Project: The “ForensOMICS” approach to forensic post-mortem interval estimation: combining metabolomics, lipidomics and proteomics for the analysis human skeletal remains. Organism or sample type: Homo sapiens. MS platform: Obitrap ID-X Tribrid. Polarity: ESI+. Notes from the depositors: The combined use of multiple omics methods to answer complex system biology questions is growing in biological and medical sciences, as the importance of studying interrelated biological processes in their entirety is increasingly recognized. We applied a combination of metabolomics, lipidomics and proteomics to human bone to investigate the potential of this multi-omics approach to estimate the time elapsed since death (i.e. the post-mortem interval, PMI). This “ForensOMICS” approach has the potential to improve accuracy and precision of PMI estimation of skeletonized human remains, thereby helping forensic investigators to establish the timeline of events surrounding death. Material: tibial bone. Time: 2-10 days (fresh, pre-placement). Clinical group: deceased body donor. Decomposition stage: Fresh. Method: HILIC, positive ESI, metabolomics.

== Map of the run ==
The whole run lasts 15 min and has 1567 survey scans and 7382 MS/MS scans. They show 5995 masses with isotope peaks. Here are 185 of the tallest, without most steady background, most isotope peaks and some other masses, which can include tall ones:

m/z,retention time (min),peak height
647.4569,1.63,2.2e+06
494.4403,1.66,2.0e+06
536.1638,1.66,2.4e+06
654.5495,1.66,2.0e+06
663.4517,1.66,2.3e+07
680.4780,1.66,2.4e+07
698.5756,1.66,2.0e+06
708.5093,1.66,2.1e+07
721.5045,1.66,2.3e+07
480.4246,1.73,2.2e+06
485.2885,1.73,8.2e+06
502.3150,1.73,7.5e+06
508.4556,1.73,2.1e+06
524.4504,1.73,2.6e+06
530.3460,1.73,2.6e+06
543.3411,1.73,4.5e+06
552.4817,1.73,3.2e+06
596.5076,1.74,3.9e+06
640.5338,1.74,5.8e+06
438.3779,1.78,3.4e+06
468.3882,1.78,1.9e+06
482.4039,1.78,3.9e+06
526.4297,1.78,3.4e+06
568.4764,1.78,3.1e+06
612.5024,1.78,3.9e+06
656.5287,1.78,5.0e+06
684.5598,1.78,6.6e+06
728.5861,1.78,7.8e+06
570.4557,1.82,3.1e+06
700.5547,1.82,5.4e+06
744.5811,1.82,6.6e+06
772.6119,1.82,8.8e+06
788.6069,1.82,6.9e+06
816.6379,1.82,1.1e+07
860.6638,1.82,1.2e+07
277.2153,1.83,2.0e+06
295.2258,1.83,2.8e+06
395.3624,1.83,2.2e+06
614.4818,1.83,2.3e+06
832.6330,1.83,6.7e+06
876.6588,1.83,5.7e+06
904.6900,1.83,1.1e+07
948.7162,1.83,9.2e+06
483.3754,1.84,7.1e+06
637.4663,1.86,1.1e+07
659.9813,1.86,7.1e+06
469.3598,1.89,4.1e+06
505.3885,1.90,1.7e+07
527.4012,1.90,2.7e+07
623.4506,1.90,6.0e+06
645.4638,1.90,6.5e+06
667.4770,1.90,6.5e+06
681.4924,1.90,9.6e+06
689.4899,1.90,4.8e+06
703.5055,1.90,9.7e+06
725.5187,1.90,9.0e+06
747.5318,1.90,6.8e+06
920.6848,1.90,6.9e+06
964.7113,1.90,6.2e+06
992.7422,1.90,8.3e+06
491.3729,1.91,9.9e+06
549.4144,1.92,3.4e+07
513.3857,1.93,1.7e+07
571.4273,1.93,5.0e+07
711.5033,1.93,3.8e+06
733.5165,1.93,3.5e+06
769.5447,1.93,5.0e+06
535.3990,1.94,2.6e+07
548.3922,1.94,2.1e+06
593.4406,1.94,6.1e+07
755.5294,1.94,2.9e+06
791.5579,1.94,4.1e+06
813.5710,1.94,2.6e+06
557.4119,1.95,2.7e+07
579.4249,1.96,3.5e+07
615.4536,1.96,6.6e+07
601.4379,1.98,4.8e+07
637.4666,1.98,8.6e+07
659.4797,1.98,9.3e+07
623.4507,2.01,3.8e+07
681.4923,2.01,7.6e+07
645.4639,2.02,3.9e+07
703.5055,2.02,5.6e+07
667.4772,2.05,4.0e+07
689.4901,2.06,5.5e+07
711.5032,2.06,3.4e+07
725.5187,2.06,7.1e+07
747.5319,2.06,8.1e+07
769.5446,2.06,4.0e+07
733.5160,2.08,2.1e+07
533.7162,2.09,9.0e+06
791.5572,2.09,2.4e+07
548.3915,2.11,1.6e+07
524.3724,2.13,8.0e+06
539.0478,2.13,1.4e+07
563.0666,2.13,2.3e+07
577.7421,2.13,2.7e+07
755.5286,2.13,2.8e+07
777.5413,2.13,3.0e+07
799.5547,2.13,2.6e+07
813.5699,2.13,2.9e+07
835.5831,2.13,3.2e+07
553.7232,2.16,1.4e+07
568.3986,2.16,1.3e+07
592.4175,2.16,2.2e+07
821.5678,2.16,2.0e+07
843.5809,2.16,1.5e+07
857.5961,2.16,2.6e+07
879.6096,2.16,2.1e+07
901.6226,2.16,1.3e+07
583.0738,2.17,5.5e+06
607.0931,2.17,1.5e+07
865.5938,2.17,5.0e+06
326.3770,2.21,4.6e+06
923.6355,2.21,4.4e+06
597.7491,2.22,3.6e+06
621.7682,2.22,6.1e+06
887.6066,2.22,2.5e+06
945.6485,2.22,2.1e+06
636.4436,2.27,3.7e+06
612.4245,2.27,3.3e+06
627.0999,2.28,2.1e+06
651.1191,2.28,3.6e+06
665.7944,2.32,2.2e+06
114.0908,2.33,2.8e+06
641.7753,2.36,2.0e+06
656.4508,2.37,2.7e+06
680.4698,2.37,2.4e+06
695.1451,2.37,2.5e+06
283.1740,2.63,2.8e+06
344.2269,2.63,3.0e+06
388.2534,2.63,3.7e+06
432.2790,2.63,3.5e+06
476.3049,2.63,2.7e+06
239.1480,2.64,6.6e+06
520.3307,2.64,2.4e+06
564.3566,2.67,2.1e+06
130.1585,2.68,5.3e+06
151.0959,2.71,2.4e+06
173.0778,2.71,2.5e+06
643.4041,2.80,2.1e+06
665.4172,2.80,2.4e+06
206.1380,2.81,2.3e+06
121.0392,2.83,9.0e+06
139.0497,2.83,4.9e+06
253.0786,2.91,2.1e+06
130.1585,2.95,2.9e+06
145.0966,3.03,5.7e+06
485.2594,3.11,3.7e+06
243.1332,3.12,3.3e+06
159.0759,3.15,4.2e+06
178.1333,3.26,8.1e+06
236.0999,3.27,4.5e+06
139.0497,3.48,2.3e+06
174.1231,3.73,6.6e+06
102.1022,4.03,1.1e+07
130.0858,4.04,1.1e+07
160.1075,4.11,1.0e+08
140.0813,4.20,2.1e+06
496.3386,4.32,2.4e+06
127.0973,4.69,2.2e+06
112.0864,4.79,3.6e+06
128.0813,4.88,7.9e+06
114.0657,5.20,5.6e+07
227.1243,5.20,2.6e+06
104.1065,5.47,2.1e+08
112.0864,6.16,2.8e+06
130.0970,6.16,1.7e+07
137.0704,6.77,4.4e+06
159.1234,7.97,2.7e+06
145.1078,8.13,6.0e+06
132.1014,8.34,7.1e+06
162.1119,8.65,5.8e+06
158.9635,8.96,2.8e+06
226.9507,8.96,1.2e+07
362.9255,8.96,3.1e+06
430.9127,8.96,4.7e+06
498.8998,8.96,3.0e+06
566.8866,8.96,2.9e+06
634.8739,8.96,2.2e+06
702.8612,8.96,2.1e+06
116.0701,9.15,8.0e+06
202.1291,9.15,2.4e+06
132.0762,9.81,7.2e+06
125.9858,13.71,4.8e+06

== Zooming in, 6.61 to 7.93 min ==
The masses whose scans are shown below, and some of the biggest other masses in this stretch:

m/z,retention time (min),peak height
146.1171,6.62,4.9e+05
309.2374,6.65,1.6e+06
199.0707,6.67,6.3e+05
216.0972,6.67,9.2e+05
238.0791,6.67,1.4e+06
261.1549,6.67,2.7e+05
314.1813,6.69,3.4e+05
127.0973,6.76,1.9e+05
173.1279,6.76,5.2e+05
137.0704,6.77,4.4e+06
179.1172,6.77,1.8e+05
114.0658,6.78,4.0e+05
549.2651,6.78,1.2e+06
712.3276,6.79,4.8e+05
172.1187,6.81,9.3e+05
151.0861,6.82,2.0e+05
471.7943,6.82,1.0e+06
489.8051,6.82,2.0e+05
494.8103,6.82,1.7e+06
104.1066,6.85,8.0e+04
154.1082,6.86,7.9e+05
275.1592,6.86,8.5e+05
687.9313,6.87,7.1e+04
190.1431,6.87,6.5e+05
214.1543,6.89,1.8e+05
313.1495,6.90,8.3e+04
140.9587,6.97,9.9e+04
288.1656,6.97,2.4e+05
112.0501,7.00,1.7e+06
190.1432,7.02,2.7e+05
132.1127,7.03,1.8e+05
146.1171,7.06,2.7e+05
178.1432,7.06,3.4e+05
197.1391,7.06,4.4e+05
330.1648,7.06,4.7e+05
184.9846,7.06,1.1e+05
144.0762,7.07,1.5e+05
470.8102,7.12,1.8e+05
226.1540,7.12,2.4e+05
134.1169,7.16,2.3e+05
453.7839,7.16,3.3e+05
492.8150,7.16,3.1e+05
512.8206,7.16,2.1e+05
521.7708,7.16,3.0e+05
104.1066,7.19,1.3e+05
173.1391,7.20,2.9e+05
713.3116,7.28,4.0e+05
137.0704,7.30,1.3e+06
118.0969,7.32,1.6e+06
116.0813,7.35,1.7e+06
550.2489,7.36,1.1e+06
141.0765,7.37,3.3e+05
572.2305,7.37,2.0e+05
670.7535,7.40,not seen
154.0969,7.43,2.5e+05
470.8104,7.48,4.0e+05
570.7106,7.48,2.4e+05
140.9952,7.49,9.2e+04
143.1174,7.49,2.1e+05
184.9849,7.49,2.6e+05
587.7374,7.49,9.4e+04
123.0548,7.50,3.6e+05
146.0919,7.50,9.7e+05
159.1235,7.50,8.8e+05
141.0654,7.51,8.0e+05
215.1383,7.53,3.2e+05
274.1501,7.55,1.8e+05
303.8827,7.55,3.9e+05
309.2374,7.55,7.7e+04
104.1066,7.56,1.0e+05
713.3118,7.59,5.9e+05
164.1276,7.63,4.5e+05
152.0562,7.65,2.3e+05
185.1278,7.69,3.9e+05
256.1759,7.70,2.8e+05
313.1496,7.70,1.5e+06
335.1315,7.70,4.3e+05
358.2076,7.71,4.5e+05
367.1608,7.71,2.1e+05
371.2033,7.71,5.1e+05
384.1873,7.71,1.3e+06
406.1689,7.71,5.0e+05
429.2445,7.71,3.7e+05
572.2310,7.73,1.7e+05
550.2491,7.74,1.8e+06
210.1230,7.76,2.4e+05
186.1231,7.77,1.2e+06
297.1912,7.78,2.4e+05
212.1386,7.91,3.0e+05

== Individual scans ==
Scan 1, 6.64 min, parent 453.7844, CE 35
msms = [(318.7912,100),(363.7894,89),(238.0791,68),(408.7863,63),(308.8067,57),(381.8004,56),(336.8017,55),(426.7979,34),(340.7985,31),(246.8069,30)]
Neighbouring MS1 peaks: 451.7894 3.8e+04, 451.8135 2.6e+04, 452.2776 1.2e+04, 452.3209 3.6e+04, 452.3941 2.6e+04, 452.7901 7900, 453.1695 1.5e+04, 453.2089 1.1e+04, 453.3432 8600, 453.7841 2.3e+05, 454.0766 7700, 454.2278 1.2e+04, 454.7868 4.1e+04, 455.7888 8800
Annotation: Likely inorganic or metal-containing ion. (p = 0.80)

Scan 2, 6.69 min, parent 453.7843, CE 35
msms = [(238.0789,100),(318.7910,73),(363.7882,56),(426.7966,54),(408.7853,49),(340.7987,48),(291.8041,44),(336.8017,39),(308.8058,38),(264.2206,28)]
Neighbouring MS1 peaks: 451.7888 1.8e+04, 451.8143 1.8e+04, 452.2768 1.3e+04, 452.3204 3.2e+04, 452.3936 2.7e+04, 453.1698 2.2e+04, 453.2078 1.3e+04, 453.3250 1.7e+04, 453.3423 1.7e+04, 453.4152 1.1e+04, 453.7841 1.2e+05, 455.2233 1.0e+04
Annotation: Likely inorganic or metal-containing ion. (p = 0.80)

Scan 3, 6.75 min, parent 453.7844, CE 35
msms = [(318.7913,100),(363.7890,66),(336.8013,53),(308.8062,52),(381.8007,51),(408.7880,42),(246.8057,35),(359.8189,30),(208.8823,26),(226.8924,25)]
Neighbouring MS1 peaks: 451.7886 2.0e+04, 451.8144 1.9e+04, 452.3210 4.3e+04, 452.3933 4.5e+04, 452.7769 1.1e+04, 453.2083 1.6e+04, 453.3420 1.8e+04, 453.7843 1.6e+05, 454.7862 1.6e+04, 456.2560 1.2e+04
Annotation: Likely inorganic or metal-containing ion. (p = 0.80)

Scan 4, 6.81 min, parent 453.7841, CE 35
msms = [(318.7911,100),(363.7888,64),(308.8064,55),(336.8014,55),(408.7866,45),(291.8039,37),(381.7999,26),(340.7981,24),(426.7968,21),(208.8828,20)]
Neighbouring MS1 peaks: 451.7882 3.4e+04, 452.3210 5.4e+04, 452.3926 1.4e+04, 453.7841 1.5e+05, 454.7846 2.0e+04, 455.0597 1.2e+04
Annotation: Likely inorganic or metal-containing ion. (p = 0.80)

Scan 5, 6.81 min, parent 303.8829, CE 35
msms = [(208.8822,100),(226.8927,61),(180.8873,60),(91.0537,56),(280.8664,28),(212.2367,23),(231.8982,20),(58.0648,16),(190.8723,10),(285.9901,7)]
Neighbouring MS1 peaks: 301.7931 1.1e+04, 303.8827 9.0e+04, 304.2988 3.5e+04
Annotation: Likely inorganic or metal-containing ion. (p = 0.80)

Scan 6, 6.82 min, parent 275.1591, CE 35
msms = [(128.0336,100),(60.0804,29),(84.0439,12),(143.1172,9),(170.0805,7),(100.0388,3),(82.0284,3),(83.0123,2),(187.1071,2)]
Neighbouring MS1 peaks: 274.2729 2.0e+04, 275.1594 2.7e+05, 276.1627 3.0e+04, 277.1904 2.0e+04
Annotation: Ion formula probably C12H23N2O5+. (p = 0.81).
Fragment ions: 60.0804 C3H10N+ | 84.0439 C4H6NO+ (C8H17NO4 lost) | 128.0336 C5H6NO3+ (C7H17NO2 lost) | 143.1172 C7H15N2O+ (C5H8O4 lost) | 170.0805 C8H12NO3+ (C4H11NO2 lost)

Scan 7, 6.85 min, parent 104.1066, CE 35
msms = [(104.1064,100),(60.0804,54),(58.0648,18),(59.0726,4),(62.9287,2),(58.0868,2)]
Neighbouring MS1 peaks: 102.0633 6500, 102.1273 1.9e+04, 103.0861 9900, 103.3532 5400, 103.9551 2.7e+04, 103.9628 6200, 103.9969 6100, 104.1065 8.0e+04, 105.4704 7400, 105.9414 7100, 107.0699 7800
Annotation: Tentatively Choline, C[N+](C)(C)CCO (C5H14NO, [M]+). (p = 0.58). Class: Organonitrogen compounds.
Fragment ions: 58.0648 C3H8N+ (C2H6O lost) | 60.0804 C3H10N+ (C2H4O lost) | 104.1064 C5H14NO+ precursor
Chance of each structure for C5H14NO [M]+: Choline, C[N+](C)(C)CCO, p=58% | not listed, p=42%

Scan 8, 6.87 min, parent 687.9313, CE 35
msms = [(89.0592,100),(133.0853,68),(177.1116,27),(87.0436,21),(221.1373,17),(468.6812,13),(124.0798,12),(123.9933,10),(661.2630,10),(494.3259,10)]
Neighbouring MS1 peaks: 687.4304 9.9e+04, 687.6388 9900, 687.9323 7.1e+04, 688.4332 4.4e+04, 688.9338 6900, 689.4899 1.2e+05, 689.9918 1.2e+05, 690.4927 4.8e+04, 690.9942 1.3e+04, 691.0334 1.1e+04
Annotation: No confident formula. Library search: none. The spectrum may be mixed.

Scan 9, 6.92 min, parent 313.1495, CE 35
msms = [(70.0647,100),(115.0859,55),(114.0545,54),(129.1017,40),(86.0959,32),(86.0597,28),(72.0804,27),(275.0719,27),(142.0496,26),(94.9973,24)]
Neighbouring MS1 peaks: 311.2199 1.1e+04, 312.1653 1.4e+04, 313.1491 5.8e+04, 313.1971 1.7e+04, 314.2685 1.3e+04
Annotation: Likely formula C13H20N4O5 ([M+H]+, ion C13H21N4O5+). (p = 0.75).
Fragment ions: 70.0647 C4H8N+ | 72.0804 C4H10N+ | 86.0597 C4H8NO+ | 86.0959 C5H12N+ | 114.0545 C5H8NO2+ (C8H13N3O3 lost) | 115.0859 C5H11N2O+ (C8H10N2O4 lost) | 129.1017 C6H13N2O+ (C7H8N2O4 lost) | 142.0496 C6H8NO3+ (C7H13N3O2 lost)

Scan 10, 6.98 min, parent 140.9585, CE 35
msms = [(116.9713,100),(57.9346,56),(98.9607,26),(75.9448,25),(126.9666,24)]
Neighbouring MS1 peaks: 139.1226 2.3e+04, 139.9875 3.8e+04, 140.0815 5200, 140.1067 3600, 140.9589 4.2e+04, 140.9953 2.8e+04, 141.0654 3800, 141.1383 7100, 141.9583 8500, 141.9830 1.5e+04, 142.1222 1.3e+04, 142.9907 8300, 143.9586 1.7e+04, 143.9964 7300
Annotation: Likely inorganic or metal-containing ion. (p = 0.65)

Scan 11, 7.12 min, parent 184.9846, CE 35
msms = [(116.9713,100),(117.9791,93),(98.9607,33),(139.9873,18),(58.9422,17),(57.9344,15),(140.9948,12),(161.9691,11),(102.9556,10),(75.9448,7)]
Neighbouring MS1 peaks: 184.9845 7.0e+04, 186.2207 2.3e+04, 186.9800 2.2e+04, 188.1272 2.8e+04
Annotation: Likely inorganic or metal-containing ion. (p = 0.80)

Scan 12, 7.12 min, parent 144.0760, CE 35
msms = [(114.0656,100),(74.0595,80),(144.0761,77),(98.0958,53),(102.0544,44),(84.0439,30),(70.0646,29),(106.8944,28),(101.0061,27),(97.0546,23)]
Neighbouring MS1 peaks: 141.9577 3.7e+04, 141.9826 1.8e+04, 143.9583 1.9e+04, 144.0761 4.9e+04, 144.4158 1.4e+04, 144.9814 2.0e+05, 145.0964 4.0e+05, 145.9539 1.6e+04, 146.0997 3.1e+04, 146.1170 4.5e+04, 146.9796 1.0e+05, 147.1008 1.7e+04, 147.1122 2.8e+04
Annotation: Ion formula probably C5H10N3O2+. (p = 0.66).
Fragment ions: 70.0646 C4H8N+ (CH2N2O2 lost) | 74.0595 C3H8NO+ (C2H2N2O lost) | 84.0439 C4H6NO+ (CH4N2O lost) | 102.0544 C4H8NO2+ (CH2N2 lost) | 114.0656 C4H8N3O+ (CH2O lost) | 144.0761 C5H10N3O2+ precursor
Chance of each structure for C5H9N3O2 [M+H]+: cyclocreatine, NC1=NCCN1CC(=O)O, p=44% | not listed, p=56%

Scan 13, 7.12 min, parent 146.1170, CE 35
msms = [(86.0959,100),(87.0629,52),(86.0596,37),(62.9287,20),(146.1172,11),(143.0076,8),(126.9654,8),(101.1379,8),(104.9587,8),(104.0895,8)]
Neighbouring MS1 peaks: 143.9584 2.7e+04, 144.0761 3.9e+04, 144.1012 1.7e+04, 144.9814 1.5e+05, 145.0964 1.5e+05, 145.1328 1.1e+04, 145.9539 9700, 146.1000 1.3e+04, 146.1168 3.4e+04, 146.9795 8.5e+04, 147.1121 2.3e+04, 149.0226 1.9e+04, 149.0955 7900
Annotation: Ion formula C7H16NO2+; adduct and structure open. (p = 0.98). Class: Carboxylic acids and derivatives. A better scan would help confirm this.
Fragment ions: 86.0596 C4H8NO+ (C3H8O lost) | 86.0959 C5H12N+ (C2H4O2 lost) | 146.1172 C7H16NO2+ precursor

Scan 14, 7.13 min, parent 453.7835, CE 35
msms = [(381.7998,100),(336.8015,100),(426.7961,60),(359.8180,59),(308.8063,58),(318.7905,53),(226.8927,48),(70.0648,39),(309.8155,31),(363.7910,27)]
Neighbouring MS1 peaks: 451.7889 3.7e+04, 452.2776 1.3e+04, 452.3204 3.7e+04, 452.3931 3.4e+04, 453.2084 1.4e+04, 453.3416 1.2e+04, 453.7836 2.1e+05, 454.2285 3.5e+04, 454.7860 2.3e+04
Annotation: Likely inorganic or metal-containing ion. (p = 0.80)

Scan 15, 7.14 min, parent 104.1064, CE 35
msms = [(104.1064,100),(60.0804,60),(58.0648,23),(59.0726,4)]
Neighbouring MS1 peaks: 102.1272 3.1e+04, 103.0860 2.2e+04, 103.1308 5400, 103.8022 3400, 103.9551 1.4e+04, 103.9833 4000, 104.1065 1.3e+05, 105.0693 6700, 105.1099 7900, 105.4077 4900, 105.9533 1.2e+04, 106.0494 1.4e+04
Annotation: Tentatively Choline, C[N+](C)(C)CCO (C5H14NO, [M]+). (p = 0.58).
Fragment ions: 58.0648 C3H8N+ (C2H6O lost) | 60.0804 C3H10N+ (C2H4O lost) | 104.1064 C5H14NO+ precursor
Chance of each structure for C5H14NO [M]+: Choline, C[N+](C)(C)CCO, p=58% | not listed, p=42%

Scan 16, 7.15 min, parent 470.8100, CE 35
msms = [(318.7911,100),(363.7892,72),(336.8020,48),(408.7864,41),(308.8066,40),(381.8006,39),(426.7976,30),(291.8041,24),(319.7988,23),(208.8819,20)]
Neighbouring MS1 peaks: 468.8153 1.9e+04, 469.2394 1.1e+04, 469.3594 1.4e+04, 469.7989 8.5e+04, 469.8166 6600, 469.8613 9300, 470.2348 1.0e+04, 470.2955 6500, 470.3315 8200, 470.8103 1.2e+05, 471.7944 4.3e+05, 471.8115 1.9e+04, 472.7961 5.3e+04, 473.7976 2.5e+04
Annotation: Likely inorganic or metal-containing ion. (p = 0.80)

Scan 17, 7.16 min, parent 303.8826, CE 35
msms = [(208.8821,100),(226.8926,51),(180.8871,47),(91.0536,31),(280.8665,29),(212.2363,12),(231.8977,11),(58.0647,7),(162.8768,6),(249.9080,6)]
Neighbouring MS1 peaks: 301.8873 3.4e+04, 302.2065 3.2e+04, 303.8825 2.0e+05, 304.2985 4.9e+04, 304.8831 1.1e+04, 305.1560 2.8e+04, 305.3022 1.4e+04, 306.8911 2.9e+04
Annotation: Likely inorganic or metal-containing ion. (p = 0.80)

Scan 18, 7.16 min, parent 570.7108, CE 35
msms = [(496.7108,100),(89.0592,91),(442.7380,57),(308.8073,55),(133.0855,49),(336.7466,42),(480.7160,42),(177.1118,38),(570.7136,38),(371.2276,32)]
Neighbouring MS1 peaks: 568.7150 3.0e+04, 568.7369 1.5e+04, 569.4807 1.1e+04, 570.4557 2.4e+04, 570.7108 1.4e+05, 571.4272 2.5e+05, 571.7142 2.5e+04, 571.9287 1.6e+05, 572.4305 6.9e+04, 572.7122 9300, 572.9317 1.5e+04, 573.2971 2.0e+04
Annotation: Likely inorganic or metal-containing ion. (p = 0.80)

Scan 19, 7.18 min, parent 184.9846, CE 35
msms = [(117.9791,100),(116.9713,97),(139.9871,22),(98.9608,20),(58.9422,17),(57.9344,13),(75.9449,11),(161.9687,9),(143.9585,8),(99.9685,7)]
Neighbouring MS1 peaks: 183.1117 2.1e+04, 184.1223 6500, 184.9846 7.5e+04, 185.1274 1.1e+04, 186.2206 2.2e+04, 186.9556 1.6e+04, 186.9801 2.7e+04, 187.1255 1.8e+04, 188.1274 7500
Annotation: Likely inorganic or metal-containing ion. (p = 0.80)

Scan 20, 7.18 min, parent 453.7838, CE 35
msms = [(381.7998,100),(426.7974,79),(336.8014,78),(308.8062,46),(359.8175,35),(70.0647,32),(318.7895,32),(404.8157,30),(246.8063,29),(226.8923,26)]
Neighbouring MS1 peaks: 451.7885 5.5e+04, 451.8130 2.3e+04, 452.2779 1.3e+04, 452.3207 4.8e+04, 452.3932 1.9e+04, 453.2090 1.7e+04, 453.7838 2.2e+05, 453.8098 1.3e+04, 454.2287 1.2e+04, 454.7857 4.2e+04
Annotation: Likely inorganic or metal-containing ion. (p = 0.80)

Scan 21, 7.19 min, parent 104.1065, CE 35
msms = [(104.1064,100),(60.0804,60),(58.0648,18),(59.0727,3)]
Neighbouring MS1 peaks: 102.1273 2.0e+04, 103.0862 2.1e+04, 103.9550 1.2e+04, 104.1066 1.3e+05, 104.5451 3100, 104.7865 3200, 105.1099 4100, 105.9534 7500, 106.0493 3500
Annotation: Tentatively Choline, C[N+](C)(C)CCO (C5H14NO, [M]+). (p = 0.58). Class: Organonitrogen compounds.
Fragment ions: 58.0648 C3H8N+ (C2H6O lost) | 60.0804 C3H10N+ (C2H4O lost) | 104.1064 C5H14NO+ precursor
Chance of each structure for C5H14NO [M]+: Choline, C[N+](C)(C)CCO, p=58% | not listed, p=42%

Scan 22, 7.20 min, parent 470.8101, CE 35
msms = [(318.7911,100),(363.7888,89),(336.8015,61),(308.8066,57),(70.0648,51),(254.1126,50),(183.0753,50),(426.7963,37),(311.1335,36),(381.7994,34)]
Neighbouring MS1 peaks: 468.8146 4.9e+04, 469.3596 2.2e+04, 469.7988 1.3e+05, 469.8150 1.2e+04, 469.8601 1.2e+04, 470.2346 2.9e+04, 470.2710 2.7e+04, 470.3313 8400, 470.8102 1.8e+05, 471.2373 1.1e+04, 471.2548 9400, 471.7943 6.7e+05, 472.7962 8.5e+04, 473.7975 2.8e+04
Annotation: Likely inorganic or metal-containing ion. (p = 0.80)

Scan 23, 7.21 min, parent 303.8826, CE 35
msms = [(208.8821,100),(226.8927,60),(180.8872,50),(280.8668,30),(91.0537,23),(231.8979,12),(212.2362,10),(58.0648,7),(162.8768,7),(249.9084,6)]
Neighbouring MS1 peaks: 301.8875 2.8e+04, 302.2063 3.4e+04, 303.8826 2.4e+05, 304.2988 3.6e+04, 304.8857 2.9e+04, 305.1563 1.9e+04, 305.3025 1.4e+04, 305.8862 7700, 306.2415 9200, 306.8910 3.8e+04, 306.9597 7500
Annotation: Likely inorganic or metal-containing ion. (p = 0.80)

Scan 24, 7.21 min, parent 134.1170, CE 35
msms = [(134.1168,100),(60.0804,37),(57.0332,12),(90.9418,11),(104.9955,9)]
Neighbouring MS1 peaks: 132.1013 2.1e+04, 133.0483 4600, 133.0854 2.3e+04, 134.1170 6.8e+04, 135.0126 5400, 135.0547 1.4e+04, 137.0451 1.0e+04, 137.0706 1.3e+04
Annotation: Likely formula C6H15NO2 ([M+H]+, ion C6H16NO2+). (p = 0.86).
Fragment ions: 57.0332 C3H5O+ | 60.0804 C3H10N+ (C3H6O2 lost) | 134.1168 C6H16NO2+ precursor
Chance of each structure: 2,3-dihydroxypropyl(trimethyl)azanium, C[N+](C)(C)CC(O)CO as [M]+, p=13% | 2-[ethyl(methyl)amino]propane-1,2-diol, CCN(C)C(C)(O)CO as [M+H]+, p=4% | not listed, p=83%

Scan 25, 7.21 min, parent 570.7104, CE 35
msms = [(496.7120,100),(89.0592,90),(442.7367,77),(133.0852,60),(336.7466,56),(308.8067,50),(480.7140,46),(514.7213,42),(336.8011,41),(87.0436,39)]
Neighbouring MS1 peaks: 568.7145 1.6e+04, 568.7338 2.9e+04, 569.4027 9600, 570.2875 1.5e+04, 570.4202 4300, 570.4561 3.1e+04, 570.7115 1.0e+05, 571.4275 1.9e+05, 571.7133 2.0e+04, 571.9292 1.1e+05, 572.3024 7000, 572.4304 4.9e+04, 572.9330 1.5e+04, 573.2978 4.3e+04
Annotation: Likely inorganic or metal-containing ion. (p = 0.65)

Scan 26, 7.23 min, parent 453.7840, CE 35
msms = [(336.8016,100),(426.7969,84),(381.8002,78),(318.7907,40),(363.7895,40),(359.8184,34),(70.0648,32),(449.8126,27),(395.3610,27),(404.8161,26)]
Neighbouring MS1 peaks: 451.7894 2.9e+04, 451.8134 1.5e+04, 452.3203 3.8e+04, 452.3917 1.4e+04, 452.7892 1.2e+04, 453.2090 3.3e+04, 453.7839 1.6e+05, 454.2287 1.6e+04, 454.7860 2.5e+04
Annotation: Likely inorganic or metal-containing ion. (p = 0.80)

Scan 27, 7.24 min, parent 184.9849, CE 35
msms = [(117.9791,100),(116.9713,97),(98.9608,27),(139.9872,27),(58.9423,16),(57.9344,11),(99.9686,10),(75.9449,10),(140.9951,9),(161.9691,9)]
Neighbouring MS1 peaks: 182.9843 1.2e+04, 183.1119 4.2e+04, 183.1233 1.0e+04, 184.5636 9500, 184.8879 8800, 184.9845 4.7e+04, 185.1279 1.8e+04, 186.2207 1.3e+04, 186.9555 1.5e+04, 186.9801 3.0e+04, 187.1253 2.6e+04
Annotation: Likely inorganic or metal-containing ion. (p = 0.80)

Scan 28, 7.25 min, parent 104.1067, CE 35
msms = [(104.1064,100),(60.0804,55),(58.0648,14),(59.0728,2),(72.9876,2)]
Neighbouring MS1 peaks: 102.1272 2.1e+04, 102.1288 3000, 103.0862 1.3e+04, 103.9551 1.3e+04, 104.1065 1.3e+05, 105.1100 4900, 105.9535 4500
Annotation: Tentatively Choline, C[N+](C)(C)CCO (C5H14NO, [M]+). (p = 0.58). Class: Organonitrogen compounds.
Fragment ions: 58.0648 C3H8N+ (C2H6O lost) | 60.0804 C3H10N+ (C2H4O lost) | 104.1064 C5H14NO+ precursor
Chance of each structure for C5H14NO [M]+: Choline, C[N+](C)(C)CCO, p=58% | not listed, p=42%

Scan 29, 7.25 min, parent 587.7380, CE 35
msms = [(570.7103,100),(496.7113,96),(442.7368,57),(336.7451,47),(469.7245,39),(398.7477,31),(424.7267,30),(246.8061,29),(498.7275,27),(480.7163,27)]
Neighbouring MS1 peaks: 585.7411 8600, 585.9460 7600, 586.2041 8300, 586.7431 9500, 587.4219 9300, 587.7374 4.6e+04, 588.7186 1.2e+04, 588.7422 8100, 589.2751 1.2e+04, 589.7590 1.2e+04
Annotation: Likely inorganic or metal-containing ion. (p = 0.65)

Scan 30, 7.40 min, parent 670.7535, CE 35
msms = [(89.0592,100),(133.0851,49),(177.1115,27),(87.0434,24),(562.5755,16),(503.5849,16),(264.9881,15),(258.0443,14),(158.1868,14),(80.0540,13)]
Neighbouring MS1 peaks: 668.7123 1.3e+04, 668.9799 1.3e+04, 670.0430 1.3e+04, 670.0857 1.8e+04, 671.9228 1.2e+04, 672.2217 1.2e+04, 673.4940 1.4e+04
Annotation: No confident formula. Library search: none.

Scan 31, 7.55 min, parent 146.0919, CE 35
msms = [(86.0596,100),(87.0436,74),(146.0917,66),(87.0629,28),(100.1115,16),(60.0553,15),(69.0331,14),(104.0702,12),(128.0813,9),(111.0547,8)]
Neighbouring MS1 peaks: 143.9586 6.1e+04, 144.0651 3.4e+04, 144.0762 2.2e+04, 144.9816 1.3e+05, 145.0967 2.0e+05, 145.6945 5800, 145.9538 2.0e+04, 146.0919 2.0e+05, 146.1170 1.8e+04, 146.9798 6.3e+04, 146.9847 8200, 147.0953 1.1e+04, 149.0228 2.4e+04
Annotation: Likely formula C5H11N3O2 ([M+H]+, ion C5H12N3O2+). (p = 0.98).
Fragment ions: 69.0331 C4H5O+ (CH7N3O lost) | 86.0596 C4H8NO+ (CH4N2O lost) | 87.0436 C4H7O2+ (CH5N3 lost) | 104.0702 C4H10NO2+ (CH2N2 lost) | 111.0547 C5H7N2O+ (H2O + NH3 lost) | 128.0813 C5H10N3O+ (H2O lost) | 146.0917 C5H12N3O2+ precursor
Chance of each structure for C5H11N3O2 [M+H]+: 4-guanidinobutanoic acid, NC(N)=NCCCC(=O)O, p=40% | 4-(hydrazinylmethylideneamino)butanoic acid, NN=CNCCCC(=O)O, p=9% | not listed, p=51%

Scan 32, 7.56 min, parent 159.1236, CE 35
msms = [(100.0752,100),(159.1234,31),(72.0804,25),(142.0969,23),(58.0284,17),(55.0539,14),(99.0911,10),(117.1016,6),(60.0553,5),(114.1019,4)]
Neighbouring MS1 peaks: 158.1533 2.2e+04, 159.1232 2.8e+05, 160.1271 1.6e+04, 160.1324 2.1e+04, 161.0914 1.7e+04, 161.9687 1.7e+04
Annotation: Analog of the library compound (CCCCC(=O)NCCCCN=C(N)N); mass difference -56.0626, -C4H8. Formula C6H14N4O, [M+H]+. The scaffold is a hypothesis.
Fragment ions: 58.0284 C2H4NO+ (C4H11N3 lost) | 72.0804 C4H10N+ (C2H5N3O lost) | 99.0911 C5H11N2+ (CH4N2O lost) | 100.0752 C5H10NO+ (CH5N3 lost) | 114.1019 C5H12N3+ (CH3NO lost) | 117.1016 C5H13N2O+ (CH2N2 lost) | 142.0969 C6H12N3O+ (NH3 lost) | 159.1234 C6H15N4O+ precursor

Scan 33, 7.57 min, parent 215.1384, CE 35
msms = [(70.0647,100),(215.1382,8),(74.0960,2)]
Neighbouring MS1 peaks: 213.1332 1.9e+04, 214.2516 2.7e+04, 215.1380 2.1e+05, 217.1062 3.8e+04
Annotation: Ion formula C10H19N2O3+; adduct and structure open. (p = 0.96). Class: Carboxylic acids and derivatives.
Fragment ions: 70.0647 C4H8N+ (C6H11NO3 lost) | 215.1382 C10H19N2O3+ precursor

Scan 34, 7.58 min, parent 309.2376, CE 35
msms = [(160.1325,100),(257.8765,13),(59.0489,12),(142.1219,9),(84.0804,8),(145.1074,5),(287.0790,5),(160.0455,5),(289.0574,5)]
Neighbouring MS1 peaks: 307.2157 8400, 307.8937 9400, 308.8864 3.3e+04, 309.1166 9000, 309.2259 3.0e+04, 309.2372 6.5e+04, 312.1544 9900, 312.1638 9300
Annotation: Likely formula C14H32N2O5 ([M+H]+, ion C14H33N2O5+). (p = 0.94). Class: Organonitrogen compounds.
Fragment ions: 59.0489 C3H7O+ | 84.0804 C5H10N+ | 142.1219 C8H16NO+ | 160.1325 C8H18NO2+ (C6H15NO3 lost)
Chance of each structure for C14H32N2O5 [M+H]+: CC(O)CN(CC[N+]([O-])(CC(C)O)CC(C)O)CC(C)O (in silico), p=12% | CC(O)CN(CCN(CC(C)O)CC(O)CO)CC(C)O (in silico), p=6% | not listed, p=82%

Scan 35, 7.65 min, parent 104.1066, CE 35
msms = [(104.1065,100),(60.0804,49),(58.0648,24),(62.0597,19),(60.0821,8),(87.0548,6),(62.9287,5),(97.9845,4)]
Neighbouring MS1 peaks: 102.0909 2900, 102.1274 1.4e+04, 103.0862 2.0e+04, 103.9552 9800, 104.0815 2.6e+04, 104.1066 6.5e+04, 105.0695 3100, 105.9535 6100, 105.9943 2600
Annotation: C5H14NO, seen as [M]+; assigned to Choline, C[N+](C)(C)CCO. (p = 0.93). Class: Organonitrogen compounds.
Fragment ions: 58.0648 C3H8N+ dimethyliminium | 60.0804 C3H10N+ protonated trimethylamine | 62.0597 C2H8NO+ (C3H6 lost) | 104.1065 C5H14NO+ precursor
Chance of each structure for C5H14NO [M]+: Choline, C[N+](C)(C)CCO, p=93% | not listed, p=7%

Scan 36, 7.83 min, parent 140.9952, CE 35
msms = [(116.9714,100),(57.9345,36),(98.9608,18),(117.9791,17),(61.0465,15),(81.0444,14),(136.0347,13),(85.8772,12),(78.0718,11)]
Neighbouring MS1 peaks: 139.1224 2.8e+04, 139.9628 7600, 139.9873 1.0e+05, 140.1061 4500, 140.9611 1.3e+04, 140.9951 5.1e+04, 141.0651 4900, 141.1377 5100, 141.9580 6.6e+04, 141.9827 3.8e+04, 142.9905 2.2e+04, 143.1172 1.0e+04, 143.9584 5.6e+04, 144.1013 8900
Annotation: Likely inorganic or metal-containing ion. (p = 0.80)

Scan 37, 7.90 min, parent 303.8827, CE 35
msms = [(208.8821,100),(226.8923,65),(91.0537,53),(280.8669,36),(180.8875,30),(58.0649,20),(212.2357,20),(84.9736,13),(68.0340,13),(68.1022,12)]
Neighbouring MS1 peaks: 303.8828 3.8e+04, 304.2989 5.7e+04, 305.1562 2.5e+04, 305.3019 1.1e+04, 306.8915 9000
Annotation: Likely inorganic or metal-containing ion. A better scan would help confirm this. (p = 0.78) The spectrum may be mixed.

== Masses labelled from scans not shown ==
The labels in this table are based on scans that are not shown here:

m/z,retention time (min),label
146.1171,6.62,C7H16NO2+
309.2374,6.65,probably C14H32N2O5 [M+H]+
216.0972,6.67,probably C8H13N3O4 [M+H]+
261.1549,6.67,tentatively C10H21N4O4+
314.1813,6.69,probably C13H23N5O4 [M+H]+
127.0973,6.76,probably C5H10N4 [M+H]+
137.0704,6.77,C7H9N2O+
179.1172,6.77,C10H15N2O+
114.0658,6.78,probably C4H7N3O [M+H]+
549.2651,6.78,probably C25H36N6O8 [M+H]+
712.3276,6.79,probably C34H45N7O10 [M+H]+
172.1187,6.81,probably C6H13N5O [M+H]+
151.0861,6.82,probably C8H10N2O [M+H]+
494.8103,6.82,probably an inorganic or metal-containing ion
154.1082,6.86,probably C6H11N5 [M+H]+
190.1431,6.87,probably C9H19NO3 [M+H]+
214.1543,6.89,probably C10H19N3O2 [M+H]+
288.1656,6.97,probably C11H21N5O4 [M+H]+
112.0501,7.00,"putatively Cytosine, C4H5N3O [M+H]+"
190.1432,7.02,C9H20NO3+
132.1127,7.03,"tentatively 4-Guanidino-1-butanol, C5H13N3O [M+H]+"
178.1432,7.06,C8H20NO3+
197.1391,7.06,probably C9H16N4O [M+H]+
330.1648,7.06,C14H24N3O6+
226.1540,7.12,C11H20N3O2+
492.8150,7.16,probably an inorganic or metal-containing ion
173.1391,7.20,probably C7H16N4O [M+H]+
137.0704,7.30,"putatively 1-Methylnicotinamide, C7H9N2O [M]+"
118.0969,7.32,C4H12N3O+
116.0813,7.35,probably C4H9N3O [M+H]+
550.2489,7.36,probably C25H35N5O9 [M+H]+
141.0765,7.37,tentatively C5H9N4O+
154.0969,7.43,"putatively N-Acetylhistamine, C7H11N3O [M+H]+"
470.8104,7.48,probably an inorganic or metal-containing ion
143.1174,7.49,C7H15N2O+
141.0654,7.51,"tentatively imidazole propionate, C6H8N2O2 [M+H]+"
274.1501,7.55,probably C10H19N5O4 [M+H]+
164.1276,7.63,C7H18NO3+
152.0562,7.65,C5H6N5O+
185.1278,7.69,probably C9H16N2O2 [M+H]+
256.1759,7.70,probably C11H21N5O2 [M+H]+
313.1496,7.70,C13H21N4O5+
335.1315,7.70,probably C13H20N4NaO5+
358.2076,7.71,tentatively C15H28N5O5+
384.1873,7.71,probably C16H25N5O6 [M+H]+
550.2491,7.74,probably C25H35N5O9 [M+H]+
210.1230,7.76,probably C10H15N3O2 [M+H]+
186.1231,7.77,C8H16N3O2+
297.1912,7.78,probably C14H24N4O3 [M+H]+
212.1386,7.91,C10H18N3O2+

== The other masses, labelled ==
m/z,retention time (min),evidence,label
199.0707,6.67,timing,probably [M+H-NH3]+ of the molecule that gives 216.0972 (C8H13N3O4)
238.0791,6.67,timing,probably [M+Na]+ of the molecule that gives 216.0972 (C8H13N3O4)
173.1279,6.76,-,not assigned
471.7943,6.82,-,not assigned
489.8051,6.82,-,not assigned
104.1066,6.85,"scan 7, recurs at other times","tentatively Choline, C5H14NO [M]+ (perhaps background, or a peak's tail)"
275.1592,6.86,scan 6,tentatively C12H23N2O5+
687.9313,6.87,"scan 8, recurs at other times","not assigned (perhaps background, or a peak's tail)"
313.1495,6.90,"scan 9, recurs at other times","probably C13H20N4O5 [M+H]+ (perhaps background, or a peak's tail)"
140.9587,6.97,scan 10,probably an inorganic or metal-containing ion
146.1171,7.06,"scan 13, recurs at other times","probably C7H16NO2+ (perhaps background, or a peak's tail)"
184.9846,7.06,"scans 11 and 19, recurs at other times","probably an inorganic or metal-containing ion (perhaps background, or a peak's tail)"
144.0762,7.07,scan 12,tentatively C5H10N3O2+
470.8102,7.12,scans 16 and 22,probably an inorganic or metal-containing ion
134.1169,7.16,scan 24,probably C6H15NO2 [M+H]+
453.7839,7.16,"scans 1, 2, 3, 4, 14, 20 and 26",probably an inorganic or metal-containing ion
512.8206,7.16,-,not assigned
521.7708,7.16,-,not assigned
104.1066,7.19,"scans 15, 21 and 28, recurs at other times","tentatively Choline, C5H14NO [M]+ (perhaps background, or a peak's tail)"
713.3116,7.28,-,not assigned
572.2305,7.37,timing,probably [M+Na]+ of the molecule that gives 550.2489 (C25H35N5O9)
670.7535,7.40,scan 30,not assigned
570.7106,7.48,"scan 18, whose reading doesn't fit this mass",not assigned
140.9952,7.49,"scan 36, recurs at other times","probably an inorganic or metal-containing ion (perhaps background, or a peak's tail)"
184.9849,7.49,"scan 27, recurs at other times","probably an inorganic or metal-containing ion (perhaps background, or a peak's tail)"
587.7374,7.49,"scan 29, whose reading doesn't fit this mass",not assigned
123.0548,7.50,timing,probably [M+H-H2O]+ of the molecule that gives 141.0654 (tentatively imidazole propionate)
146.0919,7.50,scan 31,probably C5H11N3O2 [M+H]+
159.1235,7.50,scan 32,probably C6H14N4O [M+H]+
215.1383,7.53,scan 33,C10H19N2O3+
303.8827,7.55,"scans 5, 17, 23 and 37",probably an inorganic or metal-containing ion
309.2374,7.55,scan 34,probably C14H32N2O5 [M+H]+
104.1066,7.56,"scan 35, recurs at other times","Choline, C5H14NO [M]+ (perhaps background, or a peak's tail)"
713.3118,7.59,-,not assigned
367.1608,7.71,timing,probably [M+H-NH3]+ of the molecule that gives 384.1873 (C16H25N5O6)
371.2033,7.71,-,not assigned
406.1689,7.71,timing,probably [M+Na]+ of the molecule that gives 384.1873 (C16H25N5O6)
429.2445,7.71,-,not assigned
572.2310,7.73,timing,probably [M+Na]+ of the molecule that gives 550.2491 (C25H35N5O9)

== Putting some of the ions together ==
- At 6.67 min, 3 masses probably come from one molecule, C8H13N3O4: 216.0972 [M+H]+, 238.0791 [M+Na]+ and 199.0707 [M+H-NH3]+.
- At 7.36 min, 2 masses probably come from one molecule, C25H35N5O9: 550.2489 [M+H]+ and 572.2305 [M+Na]+.
- At 7.51 min, 2 masses probably come from one molecule, tentatively imidazole propionate (C6H8N2O2): 141.0654 [M+H]+ and 123.0548 [M+H-H2O]+.
- At 7.71 min, 3 masses probably come from one molecule, C16H25N5O6: 384.1873 [M+H]+, 406.1689 [M+Na]+ and 367.1608 [M+H-NH3]+.
- At 7.74 min, 2 masses probably come from one molecule, C25H35N5O9: 550.2491 [M+H]+ and 572.2310 [M+Na]+.